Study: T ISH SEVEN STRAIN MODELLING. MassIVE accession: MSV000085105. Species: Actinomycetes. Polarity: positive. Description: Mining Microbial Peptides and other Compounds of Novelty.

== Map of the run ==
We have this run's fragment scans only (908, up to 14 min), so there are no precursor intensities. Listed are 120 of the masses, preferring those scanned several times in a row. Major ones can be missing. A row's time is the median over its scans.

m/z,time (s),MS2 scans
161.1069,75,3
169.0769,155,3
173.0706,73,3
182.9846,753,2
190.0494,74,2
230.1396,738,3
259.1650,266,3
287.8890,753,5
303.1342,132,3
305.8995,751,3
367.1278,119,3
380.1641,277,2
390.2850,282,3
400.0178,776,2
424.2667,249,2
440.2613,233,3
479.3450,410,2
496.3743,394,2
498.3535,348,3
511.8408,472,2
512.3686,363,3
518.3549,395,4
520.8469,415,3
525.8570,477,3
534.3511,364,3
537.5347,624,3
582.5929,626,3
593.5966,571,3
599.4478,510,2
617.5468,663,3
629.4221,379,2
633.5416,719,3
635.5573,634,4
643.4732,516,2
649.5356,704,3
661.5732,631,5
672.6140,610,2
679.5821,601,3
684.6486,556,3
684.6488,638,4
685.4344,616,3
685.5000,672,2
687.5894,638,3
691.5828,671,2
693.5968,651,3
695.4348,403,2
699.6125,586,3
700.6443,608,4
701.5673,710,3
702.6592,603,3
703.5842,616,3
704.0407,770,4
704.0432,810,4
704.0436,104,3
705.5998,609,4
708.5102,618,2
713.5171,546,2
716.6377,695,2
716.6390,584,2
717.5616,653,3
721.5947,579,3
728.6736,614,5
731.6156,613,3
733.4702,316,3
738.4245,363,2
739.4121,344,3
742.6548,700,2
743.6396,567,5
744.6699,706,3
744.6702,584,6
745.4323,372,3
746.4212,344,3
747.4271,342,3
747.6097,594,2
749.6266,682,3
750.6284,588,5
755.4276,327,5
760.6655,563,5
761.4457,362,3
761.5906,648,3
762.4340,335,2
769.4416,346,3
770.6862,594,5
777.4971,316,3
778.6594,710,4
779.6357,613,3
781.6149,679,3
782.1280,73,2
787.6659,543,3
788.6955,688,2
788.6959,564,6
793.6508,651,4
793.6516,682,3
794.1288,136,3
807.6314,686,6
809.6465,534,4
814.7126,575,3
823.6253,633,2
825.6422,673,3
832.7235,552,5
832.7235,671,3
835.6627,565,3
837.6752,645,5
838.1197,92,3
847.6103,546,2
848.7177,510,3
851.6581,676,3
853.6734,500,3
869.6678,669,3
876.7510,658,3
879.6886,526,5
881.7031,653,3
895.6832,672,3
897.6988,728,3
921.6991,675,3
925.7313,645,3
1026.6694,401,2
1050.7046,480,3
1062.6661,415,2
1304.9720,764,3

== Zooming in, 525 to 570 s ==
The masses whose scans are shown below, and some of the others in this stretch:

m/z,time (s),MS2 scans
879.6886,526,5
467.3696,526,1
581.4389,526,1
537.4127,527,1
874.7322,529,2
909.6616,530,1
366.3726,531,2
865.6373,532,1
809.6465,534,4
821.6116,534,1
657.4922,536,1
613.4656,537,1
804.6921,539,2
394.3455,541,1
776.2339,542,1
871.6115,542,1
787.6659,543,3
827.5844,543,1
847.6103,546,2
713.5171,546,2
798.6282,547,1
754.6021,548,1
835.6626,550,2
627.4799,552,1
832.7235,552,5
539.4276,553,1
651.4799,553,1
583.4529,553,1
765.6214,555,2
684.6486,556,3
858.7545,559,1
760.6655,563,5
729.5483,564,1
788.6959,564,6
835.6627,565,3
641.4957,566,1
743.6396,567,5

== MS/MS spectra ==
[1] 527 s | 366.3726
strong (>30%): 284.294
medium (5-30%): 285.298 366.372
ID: Tentatively N-cyclohexyloctadecanamide, CCCCCCCCCCCCCCCCCC(=O)NC1CCCCC1 or a related isomer (C24H47NO, [M+H]+). Confidence 0.66.
Annotated peaks: 366.372 = C24H48NO+ precursor; 284.294 = C18H38NO+ (C6H10 lost)

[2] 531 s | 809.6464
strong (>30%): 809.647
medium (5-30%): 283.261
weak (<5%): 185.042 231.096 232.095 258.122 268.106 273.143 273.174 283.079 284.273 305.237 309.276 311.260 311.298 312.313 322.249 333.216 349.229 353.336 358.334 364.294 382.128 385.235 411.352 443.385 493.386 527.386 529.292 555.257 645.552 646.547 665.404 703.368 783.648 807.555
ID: Tentative composition C46H90NaO9+. Another ion of the same compound would help confirm this.

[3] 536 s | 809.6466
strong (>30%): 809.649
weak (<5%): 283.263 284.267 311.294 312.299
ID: Tentatively CCCCCCCCCCCCCCCCCC(=O)OCCOCCOCCOCCOCCOCCOC(=O)CCCCCCCCCCCCCCC or a related isomer (C46H90O9, [M+Na]+). Another ion of the same compound would help confirm this. Confidence 0.67.
Annotated peaks: 809.649 = C46H90NaO9+ precursor; 311.294 = C20H39O2+; 283.263 = C18H35O2+

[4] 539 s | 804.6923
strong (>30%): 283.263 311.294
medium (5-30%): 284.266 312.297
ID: Comes out with scan 3, and together they fit one molecule, C46H90O9, as [M+Na]+ there and [M+NH4]+ here. Likely CCCCCCCCCCCCCCCCCC(=O)OCCOCCOCCOCCOCCOCCOC(=O)CCCCCCCCCCCCCCC or a close isomer (C46H90O9, [M+NH4]+). Confidence 0.73.
Annotated peaks: 311.294 = C20H39O2+; 283.263 = C18H35O2+

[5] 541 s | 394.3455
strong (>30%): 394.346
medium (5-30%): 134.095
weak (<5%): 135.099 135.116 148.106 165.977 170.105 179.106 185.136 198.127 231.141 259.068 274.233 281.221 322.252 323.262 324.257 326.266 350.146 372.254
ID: [M+H]+ of C28H43N, probably DODPA, CC(C)(C)CC(C)(C)c1ccc(Nc2ccc(C(C)(C)CC(C)(C)C)cc2)cc1. This scan alone may not settle the call. Confidence 0.76.
Annotated peaks: 394.346 = C28H44N+ precursor; 322.252 = C23H32N+ from *C(C)(C)c1ccc(Nc2ccc(C(C)(C)CC(C)(C)C)cc2)cc1; 198.127 = C14H16N+; 135.116 = C10H15+; 134.095 = C9H12N+
Ranked candidates for C28H43N [M+H]+: DODPA, CC(C)(C)CC(C)(C)c1ccc(Nc2ccc(C(C)(C)CC(C)(C)C)cc2)cc1 0.76; something else 0.24

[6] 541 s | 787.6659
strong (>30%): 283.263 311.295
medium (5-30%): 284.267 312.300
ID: Appears at about the same time as scan 4, and the two masses fit one molecule, C46H90O9, as [M+NH4]+ there and [M+H]+ here. Tentatively CCCCCCCCCCCCCCCCCC(=O)OCCOCCOCCOCCOCCOCCOC(=O)CCCCCCCCCCCCCCC or a related isomer (C46H90O9, [M+H]+). Confidence 0.65.
Annotated peaks: 311.295 = C20H39O2+; 283.263 = C18H35O2+

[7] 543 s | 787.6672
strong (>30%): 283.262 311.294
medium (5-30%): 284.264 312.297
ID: Elutes with scan 4, and together they fit one molecule, C46H90O9, as [M+NH4]+ there and [M+H]+ here. Tentatively CCCCCCCCCCCCCCCCCC(=O)OCCOCCOCCOCCOCCOCCOC(=O)CCCCCCCCCCCCCCC or a related isomer (C46H90O9, [M+H]+). Confidence 0.65.
Annotated peaks: 311.294 = C20H39O2+; 283.262 = C18H35O2+

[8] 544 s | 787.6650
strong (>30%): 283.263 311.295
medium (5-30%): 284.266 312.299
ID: Appears at about the same time as scan 4, and together they fit one molecule, C46H90O9, as [M+NH4]+ there and [M+H]+ here. Tentatively CCCCCCCCCCCCCCCCCC(=O)OCCOCCOCCOCCOCCOCCOC(=O)CCCCCCCCCCCCCCC or a related isomer (C46H90O9, [M+H]+). Confidence 0.65.
Annotated peaks: 311.295 = C20H39O2+; 283.263 = C18H35O2+

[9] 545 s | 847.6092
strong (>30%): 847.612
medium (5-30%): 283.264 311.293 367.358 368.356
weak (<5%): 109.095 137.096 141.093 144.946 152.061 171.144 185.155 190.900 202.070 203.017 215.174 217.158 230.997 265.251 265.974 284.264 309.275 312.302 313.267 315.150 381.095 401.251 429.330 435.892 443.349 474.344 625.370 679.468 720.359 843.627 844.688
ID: Tentative composition C44H88NaO13+. Another ion of the same compound would help confirm this. Confidence 0.68.
Annotated peaks: 847.612 = C44H88NaO13+ precursor; 367.358 = C24H47O2+; 311.293 = C20H39O2+; 283.264 = C18H35O2+; 137.096 = C9H13O+

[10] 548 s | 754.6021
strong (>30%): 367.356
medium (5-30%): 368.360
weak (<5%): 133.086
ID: Likely formula C40H80O11 ([M+NH4]+, ion C40H84NO11+). Confidence 0.95.
Annotated peaks: 367.356 = C24H47O2+
Ranked candidates for C40H80O11 [M+NH4]+: CCCCCCCCCCCCCCCCCCCCCC(=O)OCCOCCOCCOCCOCCOCCOCCOCCOCCO (in silico) 0.20; something else 0.80

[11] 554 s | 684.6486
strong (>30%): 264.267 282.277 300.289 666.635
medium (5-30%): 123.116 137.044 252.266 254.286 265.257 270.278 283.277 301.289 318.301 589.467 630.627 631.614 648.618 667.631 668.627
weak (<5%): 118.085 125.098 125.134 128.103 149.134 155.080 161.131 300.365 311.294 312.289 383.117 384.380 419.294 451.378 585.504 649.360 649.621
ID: Ion formula C42H86NO5+; adduct and structure open. Confidence 1.00.
Annotated peaks: 666.635 = C42H84NO4+ (H2O lost); 384.380 = C24H50NO2+; 318.301 = C18H40NO3+; 312.289 = C19H38NO2+; 311.294 = C20H39O2+; 301.289 = C22H37+; 300.289 = C18H38NO2+; 282.277 = C18H36NO+; 270.278 = C17H36NO+; 264.267 = C18H34N+; 252.266 = C17H34N+; 161.131 = C12H17+; 137.044 = C4H9O5+; 123.116 = C9H15+; 118.085 = C5H12NO2+

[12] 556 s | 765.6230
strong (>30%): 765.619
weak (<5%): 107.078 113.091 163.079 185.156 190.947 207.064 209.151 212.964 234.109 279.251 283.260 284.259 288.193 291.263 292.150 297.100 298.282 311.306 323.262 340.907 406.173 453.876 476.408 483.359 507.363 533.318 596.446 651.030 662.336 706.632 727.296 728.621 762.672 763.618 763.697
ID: Tentative composition C44H86NaO8+. Another ion of the same compound would help confirm this.

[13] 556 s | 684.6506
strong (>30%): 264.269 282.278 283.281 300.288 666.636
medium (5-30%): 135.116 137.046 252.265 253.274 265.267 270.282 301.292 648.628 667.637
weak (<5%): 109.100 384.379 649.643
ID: A weak lead: Cer 42:0;O4, C42H85NO5, [M+H]+. Confidence 0.51.
Annotated peaks: 666.636 = C42H84NO4+ (H2O lost); 648.628 = C42H82NO3+ (2 H2O lost); 384.379 = C24H50NO2+; 300.288 = C18H38NO2+; 282.278 = C18H36NO+; 264.269 = C18H34N+; 135.116 = C10H15+; 109.100 = C8H13+

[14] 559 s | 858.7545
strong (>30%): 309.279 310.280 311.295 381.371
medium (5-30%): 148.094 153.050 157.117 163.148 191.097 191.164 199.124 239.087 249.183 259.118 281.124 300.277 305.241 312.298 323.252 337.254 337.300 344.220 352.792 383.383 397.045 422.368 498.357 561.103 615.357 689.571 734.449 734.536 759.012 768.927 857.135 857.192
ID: Tentative composition C54H100NO6+.
Annotated peaks: 689.571 = C43H77O6+; 381.371 = C25H49O2+; 344.220 = C21H30NO3+; 337.254 = C24H33O+; 311.295 = C20H39O2+; 309.279 = C20H37O2+; 259.118 = C12H19O6+; 249.183 = C16H25O2+; 191.164 = C10H23O3+; 163.148 = C12H19+

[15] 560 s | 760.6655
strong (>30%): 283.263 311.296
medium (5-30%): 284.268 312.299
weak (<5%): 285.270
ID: Likely CCCCCCCCCCCCCCCCCC(=O)OCCOCCOCCOCCOCCOC(=O)CCCCCCCCCCCCCCC or a close isomer (C44H86O8, [M+NH4]+). Confidence 0.78. Class: Glycerolipids.
Annotated peaks: 311.296 = C20H39O2+; 283.263 = C18H35O2+

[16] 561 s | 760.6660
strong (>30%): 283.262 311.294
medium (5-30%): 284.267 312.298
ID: Likely CCCCCCCCCCCCCCCCCC(=O)OCCOCCOCCOCCOCCOC(=O)CCCCCCCCCCCCCCC or a close isomer (C44H86O8, [M+NH4]+). Confidence 0.78. Class: Glycerolipids.
Annotated peaks: 311.294 = C20H39O2+; 283.262 = C18H35O2+

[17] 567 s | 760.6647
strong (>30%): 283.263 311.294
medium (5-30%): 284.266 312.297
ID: Likely CCCCCCCCCCCCCCCCCC(=O)OCCOCCOCCOCCOCCOC(=O)CCCCCCCCCCCCCCC or a close isomer (C44H86O8, [M+NH4]+). Confidence 0.78. Class: Glycerolipids.
Annotated peaks: 311.294 = C20H39O2+; 283.263 = C18H35O2+

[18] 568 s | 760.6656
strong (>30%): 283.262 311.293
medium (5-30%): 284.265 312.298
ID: Likely CCCCCCCCCCCCCCCCCC(=O)OCCOCCOCCOCCOCCOC(=O)CCCCCCCCCCCCCCC or a close isomer (C44H86O8, [M+NH4]+). Confidence 0.78. Class: Glycerolipids.
Annotated peaks: 311.293 = C20H39O2+; 283.262 = C18H35O2+

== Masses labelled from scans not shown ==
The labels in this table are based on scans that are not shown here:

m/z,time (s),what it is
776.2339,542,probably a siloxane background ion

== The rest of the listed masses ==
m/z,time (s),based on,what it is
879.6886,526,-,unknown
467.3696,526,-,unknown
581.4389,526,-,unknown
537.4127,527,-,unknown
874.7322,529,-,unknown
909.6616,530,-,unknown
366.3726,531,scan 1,"tentatively N-cyclohexyloctadecanamide or an isomer, C24H47NO [M+H]+, usually a lab contaminant"
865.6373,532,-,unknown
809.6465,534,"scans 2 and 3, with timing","probably [M+Na]+ of the molecule that gives 804.6921 (C46H90O9), usually a lab contaminant"
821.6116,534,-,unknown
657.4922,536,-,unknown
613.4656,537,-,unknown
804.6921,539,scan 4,"likely CCCCCCCCCCCCCCCCCC(=O)OCCOCCOCCOCCOCCOCCOC(=O)CCCCCCCCCCCCCCC or an isomer, C46H90O9 [M+NH4]+, usually a lab contaminant"
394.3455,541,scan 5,"likely DODPA, C28H43N [M+H]+, usually a lab contaminant"
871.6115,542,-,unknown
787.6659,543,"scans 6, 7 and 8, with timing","probably [M+H]+ of the molecule that gives 804.6921 (C46H90O9), usually a lab contaminant"
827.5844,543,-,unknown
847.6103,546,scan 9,tentatively C44H88NaO13+
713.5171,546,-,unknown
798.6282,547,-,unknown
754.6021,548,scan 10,probably C40H80O11 [M+NH4]+
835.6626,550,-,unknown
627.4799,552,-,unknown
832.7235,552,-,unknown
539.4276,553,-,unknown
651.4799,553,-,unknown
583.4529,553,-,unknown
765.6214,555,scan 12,tentatively C44H86NaO8+
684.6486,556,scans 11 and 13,"tentatively Cer 42:0;O4, C42H85NO5 [M+H]+"
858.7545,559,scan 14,tentatively C54H100NO6+
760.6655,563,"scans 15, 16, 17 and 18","likely CCCCCCCCCCCCCCCCCC(=O)OCCOCCOCCOCCOCCOC(=O)CCCCCCCCCCCCCCC or an isomer, C44H86O8 [M+NH4]+, usually a lab contaminant"
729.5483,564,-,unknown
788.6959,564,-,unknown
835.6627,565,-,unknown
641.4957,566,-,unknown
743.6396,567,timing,"probably [M+H]+ of the molecule that gives 760.6655 (C44H86O8), usually a lab contaminant"

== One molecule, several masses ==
- At 539 s, 3 masses probably come from one molecule, likely CCCCCCCCCCCCCCCCCC(=O)OCCOCCOCCOCCOCCOCCOC(=O)CCCCCCCCCCCCCCC or an isomer (C46H90O9), usually a lab contaminant: 804.6921 [M+NH4]+, 787.6659 [M+H]+ and 809.6465 [M+Na]+.
- At 563 s, 2 masses probably come from one molecule, likely CCCCCCCCCCCCCCCCCC(=O)OCCOCCOCCOCCOCCOC(=O)CCCCCCCCCCCCCCC or an isomer (C44H86O8), usually a lab contaminant: 760.6655 [M+NH4]+ and 743.6396 [M+H]+.